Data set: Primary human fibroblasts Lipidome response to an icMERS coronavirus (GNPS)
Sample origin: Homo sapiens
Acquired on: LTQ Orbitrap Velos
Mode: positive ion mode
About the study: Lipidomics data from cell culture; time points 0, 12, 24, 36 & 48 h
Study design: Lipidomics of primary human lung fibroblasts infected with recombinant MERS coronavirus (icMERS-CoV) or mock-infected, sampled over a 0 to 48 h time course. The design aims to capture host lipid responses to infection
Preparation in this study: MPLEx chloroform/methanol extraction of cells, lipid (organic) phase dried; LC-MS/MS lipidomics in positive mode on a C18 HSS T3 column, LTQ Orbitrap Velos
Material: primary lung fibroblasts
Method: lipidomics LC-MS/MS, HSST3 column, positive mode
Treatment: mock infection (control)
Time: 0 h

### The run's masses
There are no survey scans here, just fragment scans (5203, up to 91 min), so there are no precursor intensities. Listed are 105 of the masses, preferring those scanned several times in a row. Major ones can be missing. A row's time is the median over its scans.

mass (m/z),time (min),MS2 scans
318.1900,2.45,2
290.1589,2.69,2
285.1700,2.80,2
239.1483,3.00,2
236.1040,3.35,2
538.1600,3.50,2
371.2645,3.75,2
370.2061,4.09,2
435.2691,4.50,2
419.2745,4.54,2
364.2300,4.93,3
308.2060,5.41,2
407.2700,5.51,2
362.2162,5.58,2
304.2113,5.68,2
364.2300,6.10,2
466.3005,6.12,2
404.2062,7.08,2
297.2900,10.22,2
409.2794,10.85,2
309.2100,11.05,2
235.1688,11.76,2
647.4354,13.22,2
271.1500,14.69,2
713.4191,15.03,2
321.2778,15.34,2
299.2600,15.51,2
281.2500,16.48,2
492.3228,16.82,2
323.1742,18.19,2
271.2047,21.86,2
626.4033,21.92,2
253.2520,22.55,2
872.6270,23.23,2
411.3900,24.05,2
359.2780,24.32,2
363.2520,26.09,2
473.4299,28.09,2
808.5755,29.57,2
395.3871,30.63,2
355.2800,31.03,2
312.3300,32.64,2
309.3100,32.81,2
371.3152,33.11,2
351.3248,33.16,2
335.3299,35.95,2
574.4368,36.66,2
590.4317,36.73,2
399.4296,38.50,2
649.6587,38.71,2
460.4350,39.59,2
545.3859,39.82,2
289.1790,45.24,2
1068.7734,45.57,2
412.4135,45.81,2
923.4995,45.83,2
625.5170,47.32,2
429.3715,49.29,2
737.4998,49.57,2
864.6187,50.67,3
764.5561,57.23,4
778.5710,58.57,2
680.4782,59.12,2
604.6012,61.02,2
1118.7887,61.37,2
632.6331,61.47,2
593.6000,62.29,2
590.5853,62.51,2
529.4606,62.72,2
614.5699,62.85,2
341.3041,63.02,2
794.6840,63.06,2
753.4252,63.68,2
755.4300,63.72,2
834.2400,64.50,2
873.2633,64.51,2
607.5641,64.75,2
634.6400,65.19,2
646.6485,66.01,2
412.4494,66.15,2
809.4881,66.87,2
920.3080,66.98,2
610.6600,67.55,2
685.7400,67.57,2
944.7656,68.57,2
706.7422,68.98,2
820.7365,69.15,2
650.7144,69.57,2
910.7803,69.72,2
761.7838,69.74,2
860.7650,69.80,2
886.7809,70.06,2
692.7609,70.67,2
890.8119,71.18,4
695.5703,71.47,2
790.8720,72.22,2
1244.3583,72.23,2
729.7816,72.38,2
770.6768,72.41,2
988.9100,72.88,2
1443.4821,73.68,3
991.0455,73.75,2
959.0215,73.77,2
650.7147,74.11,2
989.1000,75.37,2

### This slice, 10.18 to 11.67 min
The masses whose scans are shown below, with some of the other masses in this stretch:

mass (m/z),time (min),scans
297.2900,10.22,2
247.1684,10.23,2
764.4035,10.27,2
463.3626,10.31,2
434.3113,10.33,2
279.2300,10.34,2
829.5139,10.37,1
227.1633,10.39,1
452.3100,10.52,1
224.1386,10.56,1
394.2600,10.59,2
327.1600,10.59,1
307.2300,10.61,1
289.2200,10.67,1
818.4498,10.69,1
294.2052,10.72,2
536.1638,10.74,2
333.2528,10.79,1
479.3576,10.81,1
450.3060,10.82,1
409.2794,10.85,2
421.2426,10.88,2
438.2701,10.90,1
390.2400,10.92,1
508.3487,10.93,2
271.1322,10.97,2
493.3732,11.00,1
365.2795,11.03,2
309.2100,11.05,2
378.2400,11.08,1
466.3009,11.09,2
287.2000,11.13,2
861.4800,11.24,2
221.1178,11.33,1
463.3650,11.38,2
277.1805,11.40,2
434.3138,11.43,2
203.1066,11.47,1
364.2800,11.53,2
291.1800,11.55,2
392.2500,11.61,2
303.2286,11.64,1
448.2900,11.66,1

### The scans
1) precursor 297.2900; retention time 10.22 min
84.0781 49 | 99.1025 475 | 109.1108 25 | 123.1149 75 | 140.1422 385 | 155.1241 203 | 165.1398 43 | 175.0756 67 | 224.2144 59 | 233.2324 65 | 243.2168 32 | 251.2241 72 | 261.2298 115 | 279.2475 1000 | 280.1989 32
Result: Composition C18H37N2O+; not identified further. A better scan would help confirm this. Some main peaks are unassigned, so the spectrum may be mixed.

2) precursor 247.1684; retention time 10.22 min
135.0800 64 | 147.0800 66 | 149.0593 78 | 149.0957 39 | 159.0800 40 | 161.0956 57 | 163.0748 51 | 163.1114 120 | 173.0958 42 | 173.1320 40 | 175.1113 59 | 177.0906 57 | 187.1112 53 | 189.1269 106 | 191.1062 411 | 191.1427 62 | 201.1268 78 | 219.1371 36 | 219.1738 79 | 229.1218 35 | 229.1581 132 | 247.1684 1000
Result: C16H23O2+; most likely C16H22O2 as [M+H]+. No structure assigned. Estimated probability 0.74.
Peaks:
- 135.0800 = C9H11O+ (loss of C7H12O)
- 147.0800 = C10H11O+ (loss of C6H12O)
- 149.0593 = C9H9O2+ (loss of C7H14)
- 149.0957 = C10H13O+ (loss of C6H10O)
- 159.0800 = C11H11O+ (loss of C5H12O)
- 161.0956 = C11H13O+ (loss of C5H10O)
- 163.0748 = C10H11O2+ (loss of C6H12)
- 163.1114 = C11H15O+ (loss of C5H8O)
- 173.0958 = C12H13O+ (loss of C4H10O)
- 173.1320 = C13H17+ (loss of C3H6O2)
- 175.1113 = C12H15O+ (loss of C4H8O)
- 177.0906 = C11H13O2+ (loss of C5H10)
- 187.1112 = C13H15O+ (loss of C3H8O)
- 189.1269 = C13H17O+ (loss of C3H6O)
- 191.1062 = C12H15O2+ (loss of C4H8)
- 191.1427 = C13H19O+ (loss of C3H4O)
- 201.1268 = C14H17O+ (loss of C2H6O)
- 219.1371 = C14H19O2+ (loss of C2H4)
- 219.1738 = C15H23O+ (loss of CO)
- 229.1581 = C16H21O+ (loss of H2O)
- 247.1684 = C16H23O2+ precursor

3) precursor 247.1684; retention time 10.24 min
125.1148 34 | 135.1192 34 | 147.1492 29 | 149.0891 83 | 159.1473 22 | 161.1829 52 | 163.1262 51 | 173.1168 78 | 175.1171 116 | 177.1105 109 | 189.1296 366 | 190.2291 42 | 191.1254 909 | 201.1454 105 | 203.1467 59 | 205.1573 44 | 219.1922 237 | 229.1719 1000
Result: Composition C16H23O2+; not identified further. A better scan would help confirm this. Some main peaks are unassigned, so the spectrum may be mixed.

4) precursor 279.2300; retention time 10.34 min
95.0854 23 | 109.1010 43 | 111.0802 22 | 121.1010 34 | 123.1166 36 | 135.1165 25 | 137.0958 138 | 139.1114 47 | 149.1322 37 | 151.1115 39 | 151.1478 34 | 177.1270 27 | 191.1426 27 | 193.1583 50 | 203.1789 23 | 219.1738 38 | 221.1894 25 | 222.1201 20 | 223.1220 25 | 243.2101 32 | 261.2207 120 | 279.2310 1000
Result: Composition C18H31O2+; not identified further. Estimated probability 1.00.
Peaks:
- 95.0854 = C7H11+ (loss of C11H20O2)
- 109.1010 = C8H13+ (loss of C10H18O2)
- 111.0802 = C7H11O+ (loss of C11H20O)
- 121.1010 = C9H13+ (loss of C9H18O2)
- 123.1166 = C9H15+ (loss of C9H16O2)
- 135.1165 = C10H15+ (loss of C8H16O2)
- 137.0958 = C9H13O+ (loss of C9H18O)
- 139.1114 = C9H15O+ (loss of C9H16O)
- 149.1322 = C11H17+ (loss of C7H14O2)
- 151.1115 = C10H15O+ (loss of C8H16O)
- 151.1478 = C11H19+ (loss of C7H12O2)
- 177.1270 = C12H17O+ (loss of C6H14O)
- 191.1426 = C13H19O+ (loss of C5H12O)
- 193.1583 = C13H21O+ (loss of C5H10O)
- 203.1789 = C15H23+ (loss of C3H8O2)
- 219.1738 = C15H23O+ (loss of C3H8O)
- 221.1894 = C15H25O+ (loss of C3H6O)
- 243.2101 = C18H27+ (loss of 2 H2O)
- 261.2207 = C18H29O+ (loss of H2O)
- 279.2310 = C18H31O2+ precursor

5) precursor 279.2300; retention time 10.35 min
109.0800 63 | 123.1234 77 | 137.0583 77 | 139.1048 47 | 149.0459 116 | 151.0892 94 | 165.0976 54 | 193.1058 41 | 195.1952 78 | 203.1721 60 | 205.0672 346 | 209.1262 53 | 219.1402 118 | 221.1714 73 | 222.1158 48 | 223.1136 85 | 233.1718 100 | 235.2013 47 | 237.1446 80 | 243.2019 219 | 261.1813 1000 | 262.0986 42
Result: Composition C18H31O2+; not identified further. A better scan would help confirm this. Some main peaks are unassigned, so the spectrum may be mixed.

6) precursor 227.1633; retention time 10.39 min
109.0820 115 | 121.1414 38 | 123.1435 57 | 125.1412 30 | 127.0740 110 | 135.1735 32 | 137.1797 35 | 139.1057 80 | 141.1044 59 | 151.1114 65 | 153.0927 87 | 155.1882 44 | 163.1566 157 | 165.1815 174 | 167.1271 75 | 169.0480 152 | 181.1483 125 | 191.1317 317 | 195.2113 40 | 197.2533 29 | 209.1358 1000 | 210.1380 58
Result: Composition C13H23O3+; not identified further. A better scan would help confirm this. Some main peaks are unassigned, so the spectrum may be mixed.

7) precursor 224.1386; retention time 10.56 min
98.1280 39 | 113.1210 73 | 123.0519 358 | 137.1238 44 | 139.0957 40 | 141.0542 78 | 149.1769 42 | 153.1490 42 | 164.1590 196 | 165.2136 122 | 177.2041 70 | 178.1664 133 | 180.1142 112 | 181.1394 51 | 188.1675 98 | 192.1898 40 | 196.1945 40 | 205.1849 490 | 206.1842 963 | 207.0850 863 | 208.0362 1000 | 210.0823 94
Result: Composition C11H18N3O2+; not identified further. A better scan would help confirm this. Some main peaks are unassigned, so the spectrum may be mixed.

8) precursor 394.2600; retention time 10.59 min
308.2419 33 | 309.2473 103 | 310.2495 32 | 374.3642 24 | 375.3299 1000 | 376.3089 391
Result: Ion formula probably C21H34N3O4+. The selected precursor is its M+2 isotope peak.

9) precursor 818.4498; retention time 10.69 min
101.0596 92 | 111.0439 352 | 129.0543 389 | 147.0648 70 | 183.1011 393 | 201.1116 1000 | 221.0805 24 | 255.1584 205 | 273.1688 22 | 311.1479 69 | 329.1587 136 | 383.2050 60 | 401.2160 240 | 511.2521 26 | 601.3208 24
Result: Tentatively O=C1CCCCC(=O)OCCCCOC(=O)CCCCC(=O)OCCCCOC(=O)CCCCC(=O)OCCCCOC(=O)CCCCC(=O)OCCCCO1 (C40H64O16, [M+NH4]+). Estimated probability 0.61.
Chance of each structure for C40H64O16 [M+NH4]+:
- O=C1CCCCC(=O)OCCCCOC(=O)CCCCC(=O)OCCCCOC(=O)CCCCC(=O)OCCCCOC(=O)CCCCC(=O)OCCCCO1: 0.61
- none of these: 0.39
Peaks:
- 101.0596 = C5H9O2+
- 111.0439 = C6H7O2+
- 129.0543 = C6H9O3+
- 147.0648 = C6H11O4+
- 183.1011 = C10H15O3+
- 201.1116 = C10H17O4+
- 255.1584 = C14H23O4+
- 311.1479 = C16H23O6+
- 329.1587 = C16H25O7+
- 383.2050 = C20H31O7+
- 401.2160 = C20H33O8+

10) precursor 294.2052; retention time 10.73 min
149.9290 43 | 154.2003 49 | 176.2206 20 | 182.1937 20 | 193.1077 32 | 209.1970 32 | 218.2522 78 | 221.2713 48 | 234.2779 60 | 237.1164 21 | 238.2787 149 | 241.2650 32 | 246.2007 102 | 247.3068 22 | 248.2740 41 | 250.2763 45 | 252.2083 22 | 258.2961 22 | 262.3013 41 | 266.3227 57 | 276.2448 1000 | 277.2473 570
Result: Ion formula probably C17H28NO3+. Some main peaks are unassigned, so the spectrum may be mixed.

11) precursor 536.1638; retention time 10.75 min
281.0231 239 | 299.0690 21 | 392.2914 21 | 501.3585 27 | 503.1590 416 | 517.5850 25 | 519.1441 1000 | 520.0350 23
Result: Likely siloxane background ion. A better scan would help confirm this. Estimated probability 0.93.

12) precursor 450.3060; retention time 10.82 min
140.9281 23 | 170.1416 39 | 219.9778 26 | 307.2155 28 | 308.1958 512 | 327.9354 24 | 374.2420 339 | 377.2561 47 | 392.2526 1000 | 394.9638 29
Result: No formula scored well. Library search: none.

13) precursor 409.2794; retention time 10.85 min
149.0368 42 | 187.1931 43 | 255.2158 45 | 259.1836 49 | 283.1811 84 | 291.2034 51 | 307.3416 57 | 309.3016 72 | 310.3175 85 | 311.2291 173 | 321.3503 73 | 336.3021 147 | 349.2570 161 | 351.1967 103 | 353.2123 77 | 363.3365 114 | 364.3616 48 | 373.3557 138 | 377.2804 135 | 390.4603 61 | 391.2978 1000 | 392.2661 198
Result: Ion formula probably C21H37N4O4+. Another ion of the same compound would help confirm this. Some main peaks are unassigned, so the spectrum may be mixed.

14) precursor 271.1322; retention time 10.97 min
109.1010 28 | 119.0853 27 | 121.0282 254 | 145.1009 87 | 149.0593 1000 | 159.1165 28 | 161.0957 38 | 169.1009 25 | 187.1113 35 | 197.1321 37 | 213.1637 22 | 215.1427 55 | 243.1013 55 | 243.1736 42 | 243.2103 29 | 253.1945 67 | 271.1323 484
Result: C17H19O3+; most likely C17H18O3 as [M+H]+. No structure assigned. Estimated probability 0.94. Likely class: Benzene and substituted derivatives.
Chance of each structure for C17H18O3 [M+H]+:
- bis(4-ethoxyphenyl)methanone, CCOc1ccc(C(=O)c2ccc(OCC)cc2)cc1: 0.57
- bis(3-ethyl-4-hydroxyphenyl)methanone, CCc1cc(C(=O)c2ccc(O)c(CC)c2)ccc1O: 0.03
- none of these: 0.40
Peaks:
- 121.0282 = C7H5O2+ (loss of C10H14O)
- 145.1009 = C11H13+ (loss of C6H6O3)
- 149.0593 = C9H9O2+ (loss of C8H10O)
- 215.1427 = C15H19O+ (loss of C2O2)
- 243.1013 = C15H15O3+ (loss of C2H4)
- 271.1323 = C17H19O3+ precursor

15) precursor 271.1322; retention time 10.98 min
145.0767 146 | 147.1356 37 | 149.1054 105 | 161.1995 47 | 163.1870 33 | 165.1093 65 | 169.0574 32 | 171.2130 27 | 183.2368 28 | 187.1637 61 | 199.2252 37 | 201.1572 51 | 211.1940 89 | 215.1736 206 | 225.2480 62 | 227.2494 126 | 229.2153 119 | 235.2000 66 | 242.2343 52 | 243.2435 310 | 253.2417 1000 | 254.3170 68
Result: Composition C17H19O3+; not identified further. A better scan would help confirm this. Some main peaks are unassigned, so the spectrum may be mixed.

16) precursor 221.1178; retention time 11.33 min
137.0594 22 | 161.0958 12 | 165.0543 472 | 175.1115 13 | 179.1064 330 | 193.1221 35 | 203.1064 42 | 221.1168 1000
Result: C13H17O3+; most likely C13H16O3 as [M+H]+. No structure assigned. Estimated probability 0.80.
Peaks:
- 137.0594 = C8H9O2+ (loss of C5H8O)
- 165.0543 = C9H9O3+ (loss of C4H8)
- 179.1064 = C11H15O2+ (loss of C2H2O)
- 193.1221 = C12H17O2+ (loss of CO)
- 203.1064 = C13H15O2+ (loss of H2O)
- 221.1168 = C13H17O3+ precursor

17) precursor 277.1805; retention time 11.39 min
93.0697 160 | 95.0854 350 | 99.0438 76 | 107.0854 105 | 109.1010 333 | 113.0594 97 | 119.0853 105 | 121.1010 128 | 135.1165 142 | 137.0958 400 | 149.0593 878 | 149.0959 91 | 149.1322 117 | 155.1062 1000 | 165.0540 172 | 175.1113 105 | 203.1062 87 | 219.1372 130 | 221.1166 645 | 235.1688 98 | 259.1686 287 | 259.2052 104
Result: Low-mass fragments fit 149.1322 C11H17+, 149.0959 C10H13O+, 135.1165 C10H15+, 121.1010 C9H13+, 119.0853 C9H11+, 109.1010 C8H13+, 107.0854 C8H11+, 95.0854 C7H11+, 93.0697 C7H9+. No formula scored well. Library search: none. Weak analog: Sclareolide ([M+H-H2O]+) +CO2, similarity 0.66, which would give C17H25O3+.

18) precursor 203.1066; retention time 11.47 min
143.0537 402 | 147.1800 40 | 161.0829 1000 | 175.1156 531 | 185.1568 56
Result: Composition C13H15O2+; not identified further. A better scan would help confirm this. Some main peaks are unassigned, so the spectrum may be mixed.

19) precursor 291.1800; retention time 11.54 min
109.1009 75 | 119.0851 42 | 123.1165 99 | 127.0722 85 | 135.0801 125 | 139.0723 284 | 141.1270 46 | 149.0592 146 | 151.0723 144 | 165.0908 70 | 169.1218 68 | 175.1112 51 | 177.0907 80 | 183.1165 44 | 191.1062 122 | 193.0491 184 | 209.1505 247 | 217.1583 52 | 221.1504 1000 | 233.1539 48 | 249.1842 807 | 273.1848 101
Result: Low-mass fragments fit 123.1165 C9H15+, 109.1009 C8H13+. No formula scored well. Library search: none.

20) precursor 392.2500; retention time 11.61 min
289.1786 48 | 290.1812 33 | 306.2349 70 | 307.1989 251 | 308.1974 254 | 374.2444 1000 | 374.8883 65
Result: C21H34N3O4+; most likely C21H33N3O4 as [M+H]+. No structure assigned. Estimated probability 0.91. Likely class: Benzene and substituted derivatives.
Chance of each structure for C21H33N3O4 [M+H]+:
- CC(C)(C)C(=O)Nc1cc(NC(=O)C(C)(C)C)c(O)c(NC(=O)C(C)(C)C)c1 (in silico): 0.04
- CC(C)CC(=O)Nc1cc(NC(=O)CC(C)C)c(O)c(NC(=O)CC(C)C)c1 (in silico): 0.04
- CCCCC(=O)Nc1cc(NC(=O)CCCC)c(O)c(NC(=O)CCCC)c1 (in silico): 0.03
- none of these: 0.89
Peaks:
- 289.1786 = C18H25O3+ (loss of C3H9N3O)
- 374.2444 = C21H32N3O3+ (loss of H2O)

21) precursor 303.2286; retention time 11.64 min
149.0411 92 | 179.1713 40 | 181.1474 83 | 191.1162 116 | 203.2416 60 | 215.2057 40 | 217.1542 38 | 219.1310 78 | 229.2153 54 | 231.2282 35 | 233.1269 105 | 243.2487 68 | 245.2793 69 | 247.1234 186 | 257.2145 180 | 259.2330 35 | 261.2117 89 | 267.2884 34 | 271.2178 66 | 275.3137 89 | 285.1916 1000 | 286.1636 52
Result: Ion formula probably C18H32NaO2+. Another ion of the same compound would help confirm this. Some main peaks are unassigned, so the spectrum may be mixed.

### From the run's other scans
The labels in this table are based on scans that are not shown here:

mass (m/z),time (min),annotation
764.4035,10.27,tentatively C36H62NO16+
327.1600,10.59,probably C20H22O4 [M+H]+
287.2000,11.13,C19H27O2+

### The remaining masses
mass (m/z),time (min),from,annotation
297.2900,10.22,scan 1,probably C18H37N2O+ (the spectrum may be mixed)
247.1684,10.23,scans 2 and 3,probably C16H22O2 [M+H]+
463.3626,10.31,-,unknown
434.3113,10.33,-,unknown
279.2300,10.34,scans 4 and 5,C18H31O2+
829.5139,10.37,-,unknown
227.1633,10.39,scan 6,probably C13H23O3+ (the spectrum may be mixed)
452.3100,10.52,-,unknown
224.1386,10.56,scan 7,probably C11H18N3O2+ (the spectrum may be mixed)
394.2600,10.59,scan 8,perhaps an isotope peak of C21H34N3O4+
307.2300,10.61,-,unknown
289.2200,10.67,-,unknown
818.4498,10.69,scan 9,"tentatively O=C1CCCCC(=O)OCCCCOC(=O)CCCCC(=O)OCCCCOC(=O)CCCCC(=O)OCCCCOC(=O)CCCCC(=O)OCCCCO1, C40H64O16 [M+NH4]+, usually a lab contaminant"
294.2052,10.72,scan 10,tentatively C17H28NO3+ (the spectrum may be mixed)
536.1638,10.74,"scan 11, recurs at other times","probably a siloxane background ion (perhaps background, or a peak's tail)"
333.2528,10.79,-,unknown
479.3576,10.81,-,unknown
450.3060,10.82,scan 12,unknown
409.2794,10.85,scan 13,tentatively C21H37N4O4+ (the spectrum may be mixed)
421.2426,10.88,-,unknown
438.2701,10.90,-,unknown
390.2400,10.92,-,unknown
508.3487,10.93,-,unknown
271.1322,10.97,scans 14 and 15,probably C17H18O3 [M+H]+
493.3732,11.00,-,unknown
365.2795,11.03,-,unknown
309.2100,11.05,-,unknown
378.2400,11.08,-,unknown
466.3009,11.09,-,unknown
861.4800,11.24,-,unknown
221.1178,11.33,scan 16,probably C13H16O3 [M+H]+
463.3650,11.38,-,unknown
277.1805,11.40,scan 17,unknown
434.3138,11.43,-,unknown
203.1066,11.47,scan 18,probably C13H15O2+ (the spectrum may be mixed)
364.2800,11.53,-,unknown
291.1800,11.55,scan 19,unknown
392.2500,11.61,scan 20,probably C21H33N3O4 [M+H]+
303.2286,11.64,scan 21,tentatively C18H32NaO2+ (the spectrum may be mixed)
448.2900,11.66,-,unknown